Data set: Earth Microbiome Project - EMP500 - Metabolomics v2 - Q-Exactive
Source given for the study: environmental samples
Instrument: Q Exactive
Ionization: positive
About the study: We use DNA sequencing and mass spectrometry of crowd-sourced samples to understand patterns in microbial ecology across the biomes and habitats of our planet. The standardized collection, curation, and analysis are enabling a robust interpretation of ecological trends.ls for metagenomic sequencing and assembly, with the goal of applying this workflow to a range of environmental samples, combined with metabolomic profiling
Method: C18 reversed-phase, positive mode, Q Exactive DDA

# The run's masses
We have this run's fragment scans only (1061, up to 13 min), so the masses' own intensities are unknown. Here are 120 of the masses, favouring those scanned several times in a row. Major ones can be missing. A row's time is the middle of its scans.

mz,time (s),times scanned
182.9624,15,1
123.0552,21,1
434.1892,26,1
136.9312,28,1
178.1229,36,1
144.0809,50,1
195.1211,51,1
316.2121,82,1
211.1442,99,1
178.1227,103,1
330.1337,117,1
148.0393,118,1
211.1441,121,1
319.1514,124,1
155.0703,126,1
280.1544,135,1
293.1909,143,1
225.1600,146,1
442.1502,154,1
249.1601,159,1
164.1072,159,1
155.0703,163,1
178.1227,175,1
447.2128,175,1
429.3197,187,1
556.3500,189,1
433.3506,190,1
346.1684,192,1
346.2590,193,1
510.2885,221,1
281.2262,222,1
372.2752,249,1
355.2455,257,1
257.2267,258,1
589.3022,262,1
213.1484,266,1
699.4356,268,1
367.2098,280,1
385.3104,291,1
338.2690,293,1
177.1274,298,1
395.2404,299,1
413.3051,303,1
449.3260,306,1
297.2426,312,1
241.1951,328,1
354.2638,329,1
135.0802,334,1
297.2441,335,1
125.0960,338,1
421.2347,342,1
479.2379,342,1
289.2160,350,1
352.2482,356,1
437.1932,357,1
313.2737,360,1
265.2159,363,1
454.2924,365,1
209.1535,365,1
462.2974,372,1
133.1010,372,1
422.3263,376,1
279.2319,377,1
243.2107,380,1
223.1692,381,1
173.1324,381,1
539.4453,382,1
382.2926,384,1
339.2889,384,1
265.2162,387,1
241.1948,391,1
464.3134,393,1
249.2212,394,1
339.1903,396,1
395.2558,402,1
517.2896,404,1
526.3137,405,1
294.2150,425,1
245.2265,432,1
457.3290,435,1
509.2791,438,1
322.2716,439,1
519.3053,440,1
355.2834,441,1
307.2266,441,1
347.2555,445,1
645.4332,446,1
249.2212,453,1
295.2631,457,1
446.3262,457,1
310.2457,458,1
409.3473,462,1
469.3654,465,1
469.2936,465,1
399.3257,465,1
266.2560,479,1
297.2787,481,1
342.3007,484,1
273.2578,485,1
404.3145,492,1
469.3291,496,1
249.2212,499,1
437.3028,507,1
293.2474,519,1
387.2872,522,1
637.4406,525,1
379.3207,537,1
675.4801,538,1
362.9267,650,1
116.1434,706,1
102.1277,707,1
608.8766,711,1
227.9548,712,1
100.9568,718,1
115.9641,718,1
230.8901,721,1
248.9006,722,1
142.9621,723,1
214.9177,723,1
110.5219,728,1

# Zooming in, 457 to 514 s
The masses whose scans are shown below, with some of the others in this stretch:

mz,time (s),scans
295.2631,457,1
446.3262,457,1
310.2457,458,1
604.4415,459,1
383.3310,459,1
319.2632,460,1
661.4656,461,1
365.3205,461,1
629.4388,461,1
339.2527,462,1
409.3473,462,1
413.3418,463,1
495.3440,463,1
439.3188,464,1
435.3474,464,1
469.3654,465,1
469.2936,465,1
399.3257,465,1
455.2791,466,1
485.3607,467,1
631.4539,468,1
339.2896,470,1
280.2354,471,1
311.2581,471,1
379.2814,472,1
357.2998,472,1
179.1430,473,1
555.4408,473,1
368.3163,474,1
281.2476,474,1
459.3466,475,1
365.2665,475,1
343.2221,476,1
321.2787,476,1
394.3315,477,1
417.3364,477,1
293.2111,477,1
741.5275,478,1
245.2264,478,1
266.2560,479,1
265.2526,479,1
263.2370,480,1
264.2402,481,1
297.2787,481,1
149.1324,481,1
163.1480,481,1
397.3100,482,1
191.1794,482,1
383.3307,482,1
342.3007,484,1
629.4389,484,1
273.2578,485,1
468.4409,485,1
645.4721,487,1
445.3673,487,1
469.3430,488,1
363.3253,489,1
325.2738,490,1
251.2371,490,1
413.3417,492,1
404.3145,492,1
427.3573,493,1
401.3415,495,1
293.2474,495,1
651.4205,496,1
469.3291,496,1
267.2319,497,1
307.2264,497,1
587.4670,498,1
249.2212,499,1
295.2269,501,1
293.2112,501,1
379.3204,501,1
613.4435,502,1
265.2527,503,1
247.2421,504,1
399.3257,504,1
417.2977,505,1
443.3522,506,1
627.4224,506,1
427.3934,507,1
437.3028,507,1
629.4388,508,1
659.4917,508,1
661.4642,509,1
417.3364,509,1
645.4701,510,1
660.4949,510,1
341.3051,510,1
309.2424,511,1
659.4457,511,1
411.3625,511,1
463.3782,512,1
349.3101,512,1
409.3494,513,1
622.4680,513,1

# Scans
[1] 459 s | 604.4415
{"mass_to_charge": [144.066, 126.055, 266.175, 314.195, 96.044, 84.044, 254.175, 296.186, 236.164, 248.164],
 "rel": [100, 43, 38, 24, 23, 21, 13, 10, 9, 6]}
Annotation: Ion formula probably C32H62NO9+.
Annotated peaks: 314.195 C16H28NO5+ | 296.186 C16H26NO4+ | 266.175 C15H24NO3+ | 254.175 C14H24NO3+ | 248.164 C15H22NO2+ | 236.164 C14H22NO2+ | 144.066 C6H10NO3+ | 126.055 C6H8NO2+ | 96.044 C5H6NO+ | 84.044 C4H6NO+

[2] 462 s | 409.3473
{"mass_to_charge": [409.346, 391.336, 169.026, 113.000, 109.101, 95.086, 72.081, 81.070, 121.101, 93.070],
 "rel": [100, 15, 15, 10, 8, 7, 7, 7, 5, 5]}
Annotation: Ion formula probably C29H45O+. This scan alone may not settle the call.
Annotated peaks: 409.346 precursor | 391.336 C29H43+ (H2O lost) | 109.101 C8H13+ | 95.086 C7H11+ | 93.070 C7H9+ | 81.070 C6H9+

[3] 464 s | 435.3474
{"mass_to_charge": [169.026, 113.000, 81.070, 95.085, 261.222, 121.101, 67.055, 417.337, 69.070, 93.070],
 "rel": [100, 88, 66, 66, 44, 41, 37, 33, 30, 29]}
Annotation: Ion formula C27H47O4+; adduct and structure open.
Annotated peaks: 417.337 C27H45O3+ (H2O lost) | 261.222 C18H29O+ | 95.085 C7H11+ | 93.070 C7H9+ | 81.070 C6H9+ | 69.070 C5H9+ | 67.055 C5H7+

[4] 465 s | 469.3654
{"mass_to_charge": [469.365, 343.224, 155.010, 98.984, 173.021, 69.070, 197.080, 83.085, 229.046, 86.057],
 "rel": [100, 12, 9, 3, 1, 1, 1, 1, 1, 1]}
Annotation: Low-mass fragments fit 83.085 C6H11+, 69.070 C5H9+. Tentative formulas, best first: C29H50NaO3+ 0.10. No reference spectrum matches.

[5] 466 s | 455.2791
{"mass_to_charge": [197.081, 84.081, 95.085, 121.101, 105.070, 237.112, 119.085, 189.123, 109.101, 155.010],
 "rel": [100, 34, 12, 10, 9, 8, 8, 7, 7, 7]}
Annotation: Low-mass fragments fit 119.085 C9H11+, 109.101 C8H13+, 105.070 C8H9+, 95.085 C7H11+, 84.081 C5H10N+. Commonly read as 84.081 (lysine or pipecolate immonium), though other structures fit. No confident formula. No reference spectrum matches.

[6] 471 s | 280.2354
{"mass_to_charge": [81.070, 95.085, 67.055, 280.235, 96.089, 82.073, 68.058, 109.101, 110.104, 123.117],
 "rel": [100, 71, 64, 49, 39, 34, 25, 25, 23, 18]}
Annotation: Ion formula C18H31O2+; adduct and structure open. The selected precursor is its M+1 isotope peak.

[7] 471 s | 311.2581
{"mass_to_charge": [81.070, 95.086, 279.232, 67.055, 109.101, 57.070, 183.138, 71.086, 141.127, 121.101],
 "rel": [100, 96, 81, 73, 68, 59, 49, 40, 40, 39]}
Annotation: Ion formula C19H35O3+; adduct and structure open.
Annotated peaks: 279.232 C18H31O2+ (CH4O lost) | 183.138 C11H19O2+ | 141.127 C9H17O+ | 109.101 C8H13+ | 95.086 C7H11+ | 81.070 C6H9+ | 71.086 C5H11+ | 67.055 C5H7+ | 57.070 C4H9+

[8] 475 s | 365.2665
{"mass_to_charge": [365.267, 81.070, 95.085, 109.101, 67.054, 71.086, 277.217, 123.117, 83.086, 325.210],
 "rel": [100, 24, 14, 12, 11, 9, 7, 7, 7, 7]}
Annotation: Ion C20H38NaO4+, likely [M+Na]+ of C20H38O4; structure open.
Annotated peaks: 365.267 precursor | 277.217 C18H29O2+ | 123.117 C9H15+ | 109.101 C8H13+ | 95.085 C7H11+ | 83.086 C6H11+ | 81.070 C6H9+ | 71.086 C5H11+ | 67.054 C5H7+
Possible structures for C20H38O4 [M+Na]+ (probability): 12-acetyloxyoctadecanoic acid, CCCCCCC(CCCCCCCCCCC(=O)O)OC(C)=O 7% | 9-acetyloxyoctadecanoic acid, CCCCCCCCCC(CCCCCCCC(=O)O)OC(C)=O 7% | 8-acetyloxyoctadecanoic acid, CCCCCCCCCCC(CCCCCCC(=O)O)OC(C)=O 5% | 10-acetyloxyoctadecanoic acid, CCCCCCCCC(CCCCCCCCC(=O)O)OC(C)=O 5% | not listed 76%

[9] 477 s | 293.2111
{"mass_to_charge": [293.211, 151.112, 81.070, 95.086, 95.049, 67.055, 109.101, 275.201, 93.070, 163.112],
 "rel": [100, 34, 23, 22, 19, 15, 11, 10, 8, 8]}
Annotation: Ion formula C18H29O3+; adduct and structure open.
Annotated peaks: 293.211 precursor | 275.201 C18H27O2+ (H2O lost) | 163.112 C11H15O+ | 151.112 C10H15O+ | 109.101 C8H13+ | 95.086 C7H11+ | 95.049 C6H7O+ | 93.070 C7H9+ | 81.070 C6H9+ | 67.055 C5H7+

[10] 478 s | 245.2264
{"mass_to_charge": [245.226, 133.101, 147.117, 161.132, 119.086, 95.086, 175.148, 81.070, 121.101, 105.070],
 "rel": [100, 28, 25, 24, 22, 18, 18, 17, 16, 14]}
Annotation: Ion formula C18H29+; adduct and structure open. May be an in-source fragment.
Annotated peaks: 245.226 precursor | 175.148 C13H19+ (C5H10 lost) | 161.132 C12H17+ (C6H12 lost) | 147.117 C11H15+ (C7H14 lost) | 133.101 C10H13+ | 119.086 C9H11+ | 105.070 C8H9+ | 95.086 C7H11+ | 81.070 C6H9+

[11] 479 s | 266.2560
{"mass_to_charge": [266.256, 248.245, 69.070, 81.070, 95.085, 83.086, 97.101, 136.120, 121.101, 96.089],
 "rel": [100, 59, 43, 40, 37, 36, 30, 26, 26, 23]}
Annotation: Ion formula C18H33O+; adduct and structure open. The selected precursor is its M+1 isotope peak.

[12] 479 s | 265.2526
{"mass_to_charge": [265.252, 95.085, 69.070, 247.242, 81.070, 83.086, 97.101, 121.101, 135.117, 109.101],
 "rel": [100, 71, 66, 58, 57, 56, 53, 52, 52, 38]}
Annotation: Ion formula C18H33O+; adduct and structure open.
Annotated peaks: 265.252 precursor | 247.242 C18H31+ (H2O lost) | 135.117 C10H15+ | 109.101 C8H13+ | 97.101 C7H13+ | 95.085 C7H11+ | 83.086 C6H11+ | 81.070 C6H9+ | 69.070 C5H9+

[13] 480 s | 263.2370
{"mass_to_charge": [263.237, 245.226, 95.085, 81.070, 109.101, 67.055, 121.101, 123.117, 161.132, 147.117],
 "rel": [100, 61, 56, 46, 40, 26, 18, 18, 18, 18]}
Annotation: Ion formula C18H31O+; adduct and structure open.
Annotated peaks: 263.237 precursor | 245.226 C18H29+ (H2O lost) | 161.132 C12H17+ | 147.117 C11H15+ | 123.117 C9H15+ | 109.101 C8H13+ | 95.085 C7H11+ | 81.070 C6H9+ | 67.055 C5H7+

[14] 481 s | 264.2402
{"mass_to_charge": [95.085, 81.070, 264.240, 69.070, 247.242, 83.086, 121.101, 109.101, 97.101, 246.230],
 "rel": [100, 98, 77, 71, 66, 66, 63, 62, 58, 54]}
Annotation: Tentatively the lipid FA 18:2 (C18H32O2, [M+H-H2O]+). The selected precursor is its M+1 isotope peak.

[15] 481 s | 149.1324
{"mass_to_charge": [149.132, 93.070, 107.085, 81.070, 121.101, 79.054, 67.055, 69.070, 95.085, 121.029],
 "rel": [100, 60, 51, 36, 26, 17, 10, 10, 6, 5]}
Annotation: Ion formula C11H17+; adduct and structure open.
Annotated peaks: 149.132 precursor | 107.085 C8H11+ (C3H6 lost) | 95.085 C7H11+ (C4H6 lost) | 93.070 C7H9+ (C4H8 lost) | 81.070 C6H9+ (C5H8 lost) | 79.054 C6H7+ (C5H10 lost) | 69.070 C5H9+ (C6H8 lost) | 67.055 C5H7+ (C6H10 lost)

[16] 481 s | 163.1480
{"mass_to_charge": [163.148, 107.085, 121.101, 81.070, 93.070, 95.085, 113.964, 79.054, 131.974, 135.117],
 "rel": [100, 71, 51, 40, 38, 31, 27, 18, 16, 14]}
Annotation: Ion formula C12H19+; adduct and structure open.
Annotated peaks: 163.148 precursor | 135.117 C10H15+ (C2H4 lost) | 107.085 C8H11+ (C4H8 lost) | 95.085 C7H11+ (C5H8 lost) | 93.070 C7H9+ (C5H10 lost) | 81.070 C6H9+ (C6H10 lost) | 79.054 C6H7+ (C6H12 lost)

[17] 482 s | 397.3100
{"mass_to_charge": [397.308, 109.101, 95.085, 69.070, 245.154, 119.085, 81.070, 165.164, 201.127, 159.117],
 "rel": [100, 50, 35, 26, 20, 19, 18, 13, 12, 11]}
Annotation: Ion formula C27H41O2+; adduct and structure open.
Annotated peaks: 397.308 precursor | 245.154 C16H21O2+ | 201.127 C14H17O+ | 165.164 C12H21+ | 159.117 C12H15+ | 119.085 C9H11+ | 109.101 C8H13+ | 95.085 C7H11+ | 81.070 C6H9+ | 69.070 C5H9+

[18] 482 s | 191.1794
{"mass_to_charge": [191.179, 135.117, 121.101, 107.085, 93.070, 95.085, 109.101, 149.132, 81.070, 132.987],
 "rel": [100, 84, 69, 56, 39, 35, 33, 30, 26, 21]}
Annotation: Ion formula C14H23+; adduct and structure open.
Annotated peaks: 191.179 precursor | 149.132 C11H17+ (C3H6 lost) | 135.117 C10H15+ (C4H8 lost) | 109.101 C8H13+ (C6H10 lost) | 107.085 C8H11+ (C6H12 lost) | 95.085 C7H11+ (C7H12 lost) | 93.070 C7H9+ (C7H14 lost) | 81.070 C6H9+

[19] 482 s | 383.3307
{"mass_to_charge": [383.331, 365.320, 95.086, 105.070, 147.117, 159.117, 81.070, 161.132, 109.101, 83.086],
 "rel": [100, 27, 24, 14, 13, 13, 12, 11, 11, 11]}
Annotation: Ion formula C27H43O+; adduct and structure open.
Annotated peaks: 383.331 precursor | 365.320 C27H41+ (H2O lost) | 161.132 C12H17+ | 159.117 C12H15+ | 147.117 C11H15+ | 109.101 C8H13+ | 105.070 C8H9+ | 95.086 C7H11+ | 83.086 C6H11+ | 81.070 C6H9+
Possible structures (probability): CC(C)CCCC(C)C1CC(O)C2=C3C(O)CC4CC(O)CCC4(C)C3CCC21C as [M+H-2H2O]+ 6% | 7alpha,12alpha-dihydroxy-5beta-cholestan-3-one, CC(C)CCCC(C)C1CCC2C3C(O)CC4CC(=O)CCC4(C)C3CC(O)C12C as [M+H-2H2O]+ 4% | alfacalcidol, C=C1C(=CC=C2CCCC3(C)C2CCC3C(C)CCCC(C)C)CC(O)CC1O as [M+H-H2O]+ 3% | not listed 87%

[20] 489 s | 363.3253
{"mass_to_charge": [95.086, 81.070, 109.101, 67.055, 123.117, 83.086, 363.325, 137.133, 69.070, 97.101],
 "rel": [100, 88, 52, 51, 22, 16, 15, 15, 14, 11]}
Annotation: Tentatively the lipid FA 24:2;O (C24H44O3, [M+H-H2O]+).
Annotated peaks: 363.325 precursor | 137.133 C10H17+ | 123.117 C9H15+ | 109.101 C8H13+ | 97.101 C7H13+ | 95.086 C7H11+ | 83.086 C6H11+ | 81.070 C6H9+ | 69.070 C5H9+ | 67.055 C5H7+

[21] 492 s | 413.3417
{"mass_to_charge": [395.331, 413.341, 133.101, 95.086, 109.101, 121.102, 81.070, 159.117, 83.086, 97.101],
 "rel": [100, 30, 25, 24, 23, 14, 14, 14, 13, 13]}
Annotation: Ion formula C28H45O2+; adduct and structure open.
Annotated peaks: 413.341 precursor | 395.331 C28H43O+ (H2O lost) | 159.117 C12H15+ | 133.101 C10H13+ | 109.101 C8H13+ | 97.101 C7H13+ | 95.086 C7H11+ | 83.086 C6H11+ | 81.070 C6H9+
Possible structures for C28H44O2 [M+H]+ (probability): 1alpha-hydroxyvitamin D2, C=C1C(=CC=C2CCCC3(C)C2CCC3C(C)C=CC(C)C(C)C)CC(O)CC1O 6% | 3beta-hydroxyergosta-8,24(28)-dien-7-one, C=C(CCC(C)C1CCC2C3=C(CCC21C)C1(C)CCC(O)CC1CC3=O)C(C)C 5% | not listed 89%

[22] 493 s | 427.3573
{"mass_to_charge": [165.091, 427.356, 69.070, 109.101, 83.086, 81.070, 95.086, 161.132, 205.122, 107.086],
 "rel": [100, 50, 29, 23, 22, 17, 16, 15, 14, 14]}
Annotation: Ion formula probably C29H47O2+.
Annotated peaks: 427.356 precursor | 205.122 C13H17O2+ | 165.091 C10H13O2+ | 161.132 C12H17+ | 109.101 C8H13+ | 107.086 C8H11+ | 95.086 C7H11+ | 83.086 C6H11+ | 81.070 C6H9+ | 69.070 C5H9+

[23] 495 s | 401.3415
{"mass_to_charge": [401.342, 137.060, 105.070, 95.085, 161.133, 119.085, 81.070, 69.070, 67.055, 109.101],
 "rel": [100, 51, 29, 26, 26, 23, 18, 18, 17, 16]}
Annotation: Ion formula C27H45O2+; adduct and structure open.
Annotated peaks: 401.342 precursor | 161.133 C12H17+ | 137.060 C8H9O2+ | 119.085 C9H11+ | 109.101 C8H13+ | 105.070 C8H9+ | 95.085 C7H11+ | 81.070 C6H9+ | 69.070 C5H9+ | 67.055 C5H7+

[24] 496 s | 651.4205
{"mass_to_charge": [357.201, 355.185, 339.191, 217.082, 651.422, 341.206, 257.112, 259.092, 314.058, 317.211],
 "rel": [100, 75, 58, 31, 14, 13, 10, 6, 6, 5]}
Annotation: Tentative formulas, best first: C35H59N2O9+ 0.17. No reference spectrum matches.

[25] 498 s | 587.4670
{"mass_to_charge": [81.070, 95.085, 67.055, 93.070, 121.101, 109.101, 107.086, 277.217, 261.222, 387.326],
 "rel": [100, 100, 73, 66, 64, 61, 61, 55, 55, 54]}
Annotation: Ion formula probably C37H63O5+.
Annotated peaks: 387.326 C26H43O2+ | 277.217 C18H29O2+ | 261.222 C18H29O+ | 109.101 C8H13+ | 107.086 C8H11+ | 95.085 C7H11+ | 93.070 C7H9+ | 81.070 C6H9+ | 67.055 C5H7+

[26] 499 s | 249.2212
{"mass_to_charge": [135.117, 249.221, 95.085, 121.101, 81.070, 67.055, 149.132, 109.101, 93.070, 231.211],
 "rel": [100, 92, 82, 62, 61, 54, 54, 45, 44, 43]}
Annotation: Ion formula C17H29O+; adduct and structure open.
Annotated peaks: 249.221 precursor | 231.211 C17H27+ (H2O lost) | 149.132 C11H17+ | 135.117 C10H15+ | 109.101 C8H13+ | 95.085 C7H11+ | 93.070 C7H9+ | 81.070 C6H9+ | 67.055 C5H7+

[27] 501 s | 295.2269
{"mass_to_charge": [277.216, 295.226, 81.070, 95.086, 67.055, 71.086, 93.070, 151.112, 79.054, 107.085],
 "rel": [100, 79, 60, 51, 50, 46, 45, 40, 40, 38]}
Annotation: Ion formula C18H31O3+; adduct and structure open.
Annotated peaks: 295.226 precursor | 277.216 C18H29O2+ (H2O lost) | 151.112 C10H15O+ | 107.085 C8H11+ | 95.086 C7H11+ | 93.070 C7H9+ | 81.070 C6H9+ | 79.054 C6H7+ | 71.086 C5H11+ | 67.055 C5H7+

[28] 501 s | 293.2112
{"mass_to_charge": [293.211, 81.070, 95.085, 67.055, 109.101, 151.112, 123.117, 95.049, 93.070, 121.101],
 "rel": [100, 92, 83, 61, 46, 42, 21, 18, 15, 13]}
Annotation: Ion formula C18H29O3+; adduct and structure open. Class: Fatty Acyls.
Annotated peaks: 293.211 precursor | 151.112 C10H15O+ | 123.117 C9H15+ | 109.101 C8H13+ | 95.085 C7H11+ | 95.049 C6H7O+ | 93.070 C7H9+ | 81.070 C6H9+ | 67.055 C5H7+

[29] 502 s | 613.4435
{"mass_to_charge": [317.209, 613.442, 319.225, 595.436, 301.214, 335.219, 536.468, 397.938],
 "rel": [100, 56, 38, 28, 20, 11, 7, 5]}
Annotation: Ion C36H62NaO6+, likely [M+Na]+ of C36H62O6; structure open.
Annotated peaks: 613.442 precursor | 335.219 C18H32NaO4+ | 319.225 C18H32NaO3+ | 317.209 C18H30NaO3+ | 301.214 C18H30NaO2+

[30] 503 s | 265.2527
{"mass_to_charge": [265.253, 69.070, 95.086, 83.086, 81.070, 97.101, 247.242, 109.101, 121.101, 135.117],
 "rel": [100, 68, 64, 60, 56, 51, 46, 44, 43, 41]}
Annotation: FA 18:1, C18H34O2, [M+H-H2O]+ (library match).
Annotated peaks: 265.253 precursor | 247.242 C18H31+ (H2O lost) | 135.117 C10H15+ | 109.101 C8H13+ | 97.101 C7H13+ | 95.086 C7H11+ | 83.086 C6H11+ | 81.070 C6H9+ | 69.070 C5H9+

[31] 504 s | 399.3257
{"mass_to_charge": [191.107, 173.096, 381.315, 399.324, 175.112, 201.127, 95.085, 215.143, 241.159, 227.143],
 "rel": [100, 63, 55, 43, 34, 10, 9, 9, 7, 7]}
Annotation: Ion formula C27H43O2+; adduct and structure open. Class: Steroids and steroid derivatives.
Annotated peaks: 399.324 precursor | 381.315 C27H41O+ (H2O lost) | 241.159 C17H21O+ | 227.143 C16H19O+ | 215.143 C15H19O+ | 201.127 C14H17O+ | 191.107 C12H15O2+ | 175.112 C12H15O+ | 173.096 C12H13O+ | 95.085 C7H11+

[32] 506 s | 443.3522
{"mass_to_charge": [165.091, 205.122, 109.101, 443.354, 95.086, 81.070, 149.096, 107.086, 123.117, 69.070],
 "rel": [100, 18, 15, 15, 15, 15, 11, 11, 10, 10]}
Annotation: Ion formula C29H47O3+; adduct and structure open.
Annotated peaks: 443.354 precursor | 205.122 C13H17O2+ | 165.091 C10H13O2+ | 149.096 C10H13O+ | 123.117 C9H15+ | 109.101 C8H13+ | 107.086 C8H11+ | 95.086 C7H11+ | 81.070 C6H9+ | 69.070 C5H9+

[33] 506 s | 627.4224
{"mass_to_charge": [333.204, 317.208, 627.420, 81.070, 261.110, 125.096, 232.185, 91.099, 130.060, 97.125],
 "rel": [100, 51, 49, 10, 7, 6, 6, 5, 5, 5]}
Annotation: Ion formula probably C36H60NaO7+.
Annotated peaks: 627.420 precursor | 333.204 C18H30NaO4+ | 317.208 C18H30NaO3+ | 261.110 C13H18NaO4+ | 125.096 C8H13O+ | 81.070 C6H9+

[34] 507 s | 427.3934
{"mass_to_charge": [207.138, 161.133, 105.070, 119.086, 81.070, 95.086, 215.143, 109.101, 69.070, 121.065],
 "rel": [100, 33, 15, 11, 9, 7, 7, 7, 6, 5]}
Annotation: Ion formula probably C30H51O+.

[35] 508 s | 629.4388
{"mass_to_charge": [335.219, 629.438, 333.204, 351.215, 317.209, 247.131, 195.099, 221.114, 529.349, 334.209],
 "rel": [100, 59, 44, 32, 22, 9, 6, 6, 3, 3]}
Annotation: Ion C36H62NaO7+, likely [M+Na]+ of C36H62O7; structure open.
Annotated peaks: 629.438 precursor | 351.215 C18H32NaO5+ | 335.219 C18H32NaO4+ | 333.204 C18H30NaO4+ | 317.209 C18H30NaO3+ | 247.131 C13H20NaO3+ | 221.114 C11H18NaO3+ | 195.099 C9H16NaO3+
Possible structures for C36H62O7 [M+Na]+ (probability): CCCCCC1OC1CC=CCCCCCCCC(=O)OOC(=O)CCCCCCCC1OC1CC1OC1CCCCC (in silico) 9% | CCCCCC1OC1CC=CCCCCCCCC(=O)OOOC(=O)CCCCCCCC=CCC1OC1CCCCC (in silico) 7% | not listed 84%

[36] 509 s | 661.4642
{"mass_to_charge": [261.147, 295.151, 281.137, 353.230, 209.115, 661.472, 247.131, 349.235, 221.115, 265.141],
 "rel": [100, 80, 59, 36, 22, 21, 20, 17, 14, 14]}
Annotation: Ion formula probably C37H66NaO8+.
Annotated peaks: 661.472 precursor | 353.230 C18H34NaO5+ | 349.235 C19H34NaO4+ | 295.151 C14H24NaO5+ | 281.137 C13H22NaO5+ | 265.141 C13H22NaO4+ | 261.147 C14H22NaO3+ | 247.131 C13H20NaO3+ | 221.115 C11H18NaO3+ | 209.115 C10H18NaO3+

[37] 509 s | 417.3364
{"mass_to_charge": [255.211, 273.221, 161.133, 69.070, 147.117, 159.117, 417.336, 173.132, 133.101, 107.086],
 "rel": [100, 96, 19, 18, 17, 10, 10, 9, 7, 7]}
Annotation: [M+H]+, C27H44O3, CC1CCC2(OC1)OC1CC3C4CCC5CC(O)CCC5(C)C4CCC3(C)C1C2C, Tigogenin [level 2].
Annotated peaks: 417.336 precursor | 273.221 C19H29O+ | 255.211 C19H27+ | 173.132 C13H17+ | 161.133 C12H17+ | 159.117 C12H15+ | 147.117 C11H15+ | 133.101 C10H13+ | 107.086 C8H11+ | 69.070 C5H9+

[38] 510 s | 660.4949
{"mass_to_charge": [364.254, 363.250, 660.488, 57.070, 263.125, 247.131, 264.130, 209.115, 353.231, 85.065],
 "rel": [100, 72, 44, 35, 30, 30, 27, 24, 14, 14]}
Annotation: Low-mass fragments fit 85.065 C5H9O+, 57.070 C4H9+. No confident formula. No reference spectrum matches.

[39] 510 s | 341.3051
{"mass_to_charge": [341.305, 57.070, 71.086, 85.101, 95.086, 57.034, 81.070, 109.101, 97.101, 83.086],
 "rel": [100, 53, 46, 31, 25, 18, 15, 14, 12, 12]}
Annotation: Ion formula C21H41O3+; adduct and structure open. Class: Glycerolipids.
Annotated peaks: 341.305 precursor | 109.101 C8H13+ | 97.101 C7H13+ | 95.086 C7H11+ | 85.101 C6H13+ | 83.086 C6H11+ | 81.070 C6H9+ | 71.086 C5H11+ | 57.070 C4H9+ | 57.034 C3H5O+

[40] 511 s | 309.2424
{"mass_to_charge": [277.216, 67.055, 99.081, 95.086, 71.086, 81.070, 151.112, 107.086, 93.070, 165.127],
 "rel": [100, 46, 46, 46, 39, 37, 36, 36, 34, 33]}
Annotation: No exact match. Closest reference: FA 18:3;O ([M+H]+ 295.2268), shifted by +14.0157 (+CH2). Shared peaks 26, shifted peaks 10. Likely C19H32O3, observed as [M+H]+. Suggests one more CH2 (methylated form or homolog). The link is tentative.
Annotated peaks: 277.216 C18H29O2+ (CH4O lost) | 165.127 C11H17O+ | 151.112 C10H15O+ | 107.086 C8H11+ | 99.081 C6H11O+ | 95.086 C7H11+ | 93.070 C7H9+ | 81.070 C6H9+ | 71.086 C5H11+ | 67.055 C5H7+

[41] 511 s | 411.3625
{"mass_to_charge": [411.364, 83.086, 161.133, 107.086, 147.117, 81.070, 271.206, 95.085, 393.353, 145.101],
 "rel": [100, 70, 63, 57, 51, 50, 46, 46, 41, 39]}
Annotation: Ion formula C29H47O+; adduct and structure open.
Annotated peaks: 411.364 precursor | 393.353 C29H45+ (H2O lost) | 271.206 C19H27O+ | 161.133 C12H17+ | 147.117 C11H15+ | 145.101 C11H13+ | 107.086 C8H11+ | 95.085 C7H11+ | 83.086 C6H11+ | 81.070 C6H9+

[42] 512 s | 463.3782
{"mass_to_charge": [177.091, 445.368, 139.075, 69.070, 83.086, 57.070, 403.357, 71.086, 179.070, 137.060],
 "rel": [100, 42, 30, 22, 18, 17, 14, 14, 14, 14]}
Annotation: Ion formula C29H51O4+; adduct and structure open.
Annotated peaks: 445.368 C29H49O3+ (H2O lost) | 403.357 C27H47O2+ (C2H4O2 lost) | 179.070 C10H11O3+ | 177.091 C11H13O2+ | 139.075 C8H11O2+ | 137.060 C8H9O2+ | 83.086 C6H11+ | 71.086 C5H11+ | 69.070 C5H9+ | 57.070 C4H9+

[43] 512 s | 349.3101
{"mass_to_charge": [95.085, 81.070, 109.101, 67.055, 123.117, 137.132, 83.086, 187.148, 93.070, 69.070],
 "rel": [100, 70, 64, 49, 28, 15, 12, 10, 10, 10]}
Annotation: Ion formula C23H41O2+; adduct and structure open.
Annotated peaks: 187.148 C14H19+ | 137.132 C10H17+ | 123.117 C9H15+ | 109.101 C8H13+ | 95.085 C7H11+ | 93.070 C7H9+ | 83.086 C6H11+ | 81.070 C6H9+ | 69.070 C5H9+ | 67.055 C5H7+

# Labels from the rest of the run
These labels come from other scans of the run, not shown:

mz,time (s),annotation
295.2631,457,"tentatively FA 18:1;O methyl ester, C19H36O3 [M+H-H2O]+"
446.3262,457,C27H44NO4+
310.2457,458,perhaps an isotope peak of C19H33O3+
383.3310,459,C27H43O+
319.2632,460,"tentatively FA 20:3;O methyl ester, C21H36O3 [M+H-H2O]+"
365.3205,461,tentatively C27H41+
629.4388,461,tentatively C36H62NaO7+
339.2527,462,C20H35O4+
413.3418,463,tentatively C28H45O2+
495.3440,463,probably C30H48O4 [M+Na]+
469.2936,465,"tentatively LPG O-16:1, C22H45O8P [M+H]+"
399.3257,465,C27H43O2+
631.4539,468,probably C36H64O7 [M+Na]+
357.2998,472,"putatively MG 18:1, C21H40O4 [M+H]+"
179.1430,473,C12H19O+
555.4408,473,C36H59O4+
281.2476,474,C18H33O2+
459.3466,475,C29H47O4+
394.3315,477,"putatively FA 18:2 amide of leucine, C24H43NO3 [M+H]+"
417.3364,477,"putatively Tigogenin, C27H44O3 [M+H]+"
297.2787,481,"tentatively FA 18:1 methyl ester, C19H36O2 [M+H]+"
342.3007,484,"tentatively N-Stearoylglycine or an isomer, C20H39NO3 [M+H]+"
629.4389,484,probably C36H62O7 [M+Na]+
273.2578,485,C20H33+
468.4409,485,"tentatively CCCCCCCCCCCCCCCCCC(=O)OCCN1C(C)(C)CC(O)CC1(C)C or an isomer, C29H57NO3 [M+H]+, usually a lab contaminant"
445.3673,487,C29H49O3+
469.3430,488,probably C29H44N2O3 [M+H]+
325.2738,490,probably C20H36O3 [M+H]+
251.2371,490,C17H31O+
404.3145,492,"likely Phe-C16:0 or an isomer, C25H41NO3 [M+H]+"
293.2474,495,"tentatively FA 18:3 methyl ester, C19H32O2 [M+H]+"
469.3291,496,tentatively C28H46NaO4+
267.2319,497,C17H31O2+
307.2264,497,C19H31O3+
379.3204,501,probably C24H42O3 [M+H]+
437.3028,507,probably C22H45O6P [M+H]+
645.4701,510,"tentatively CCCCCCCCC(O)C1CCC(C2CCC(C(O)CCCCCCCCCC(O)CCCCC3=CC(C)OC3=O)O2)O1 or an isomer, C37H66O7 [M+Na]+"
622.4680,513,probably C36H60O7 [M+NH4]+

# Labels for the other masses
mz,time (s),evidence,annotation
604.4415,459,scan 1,tentatively C32H62NO9+
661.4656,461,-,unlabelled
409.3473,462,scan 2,tentatively C29H45O+
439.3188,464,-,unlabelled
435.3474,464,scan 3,C27H47O4+
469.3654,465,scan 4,unlabelled
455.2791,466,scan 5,unlabelled
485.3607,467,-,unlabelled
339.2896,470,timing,probably [M+H-H2O]+ of the molecule that gives 357.2998 (putatively MG 18:1)
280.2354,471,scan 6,perhaps an isotope peak of C18H31O2+
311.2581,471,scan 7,C19H35O3+
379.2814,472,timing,probably [M+Na]+ of the molecule that gives 357.2998 (putatively MG 18:1)
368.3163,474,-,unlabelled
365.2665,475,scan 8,probably C20H38O4 [M+Na]+
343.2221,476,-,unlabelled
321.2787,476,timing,probably [M+H-2H2O]+ of the molecule that gives 357.2998 (putatively MG 18:1)
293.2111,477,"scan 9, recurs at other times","C18H29O3+ (perhaps background, or a peak's tail)"
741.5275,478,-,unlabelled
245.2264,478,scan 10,C18H29+
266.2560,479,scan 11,perhaps an isotope peak of C18H33O+
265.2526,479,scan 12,C18H33O+
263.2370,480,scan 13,C18H31O+
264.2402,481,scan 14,perhaps an isotope peak of C18H31O+
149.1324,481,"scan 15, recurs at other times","C11H17+ (perhaps background, or a peak's tail)"
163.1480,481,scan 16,C12H19+
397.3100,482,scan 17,C27H41O2+
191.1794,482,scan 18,C14H23+
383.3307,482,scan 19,C27H43O+
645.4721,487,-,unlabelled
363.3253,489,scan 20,"tentatively FA 24:2;O, C24H44O3 [M+H-H2O]+"
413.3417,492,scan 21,C28H45O2+
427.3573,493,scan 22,tentatively C29H47O2+
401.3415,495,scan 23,C27H45O2+
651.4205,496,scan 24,unlabelled
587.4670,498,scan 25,tentatively C37H63O5+
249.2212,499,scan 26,C17H29O+
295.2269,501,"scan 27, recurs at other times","C18H31O3+ (perhaps background, or a peak's tail)"
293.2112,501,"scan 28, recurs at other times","C18H29O3+ (perhaps background, or a peak's tail)"
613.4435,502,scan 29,probably C36H62O6 [M+Na]+
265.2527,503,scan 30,"putatively FA 18:1, C18H34O2 [M+H-H2O]+"
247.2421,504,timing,probably [M+H-2H2O]+ of the molecule that gives 265.2527 (putatively FA 18:1)
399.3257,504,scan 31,C27H43O2+
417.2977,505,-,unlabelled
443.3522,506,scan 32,C29H47O3+
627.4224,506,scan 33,tentatively C36H60NaO7+
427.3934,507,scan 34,tentatively C30H51O+
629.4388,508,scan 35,probably C36H62O7 [M+Na]+
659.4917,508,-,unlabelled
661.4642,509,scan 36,tentatively C37H66NaO8+
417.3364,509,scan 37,"putatively Tigogenin, C27H44O3 [M+H]+"
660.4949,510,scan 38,unlabelled
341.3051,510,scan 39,C21H41O3+
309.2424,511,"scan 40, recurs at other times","probably C19H32O3 [M+H]+ (perhaps background, or a peak's tail)"
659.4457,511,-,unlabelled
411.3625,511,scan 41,C29H47O+
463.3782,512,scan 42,C29H51O4+
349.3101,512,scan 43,C23H41O2+
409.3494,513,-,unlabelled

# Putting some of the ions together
- At 472 s, 4 masses probably come from one molecule, putatively MG 18:1 (C21H40O4): 357.2998 [M+H]+, 379.2814 [M+Na]+, 339.2896 [M+H-H2O]+ and 321.2787 [M+H-2H2O]+.
- At 503 s, 2 masses probably come from one molecule, putatively FA 18:1 (C18H34O2): 265.2527 [M+H-H2O]+ and 247.2421 [M+H-2H2O]+.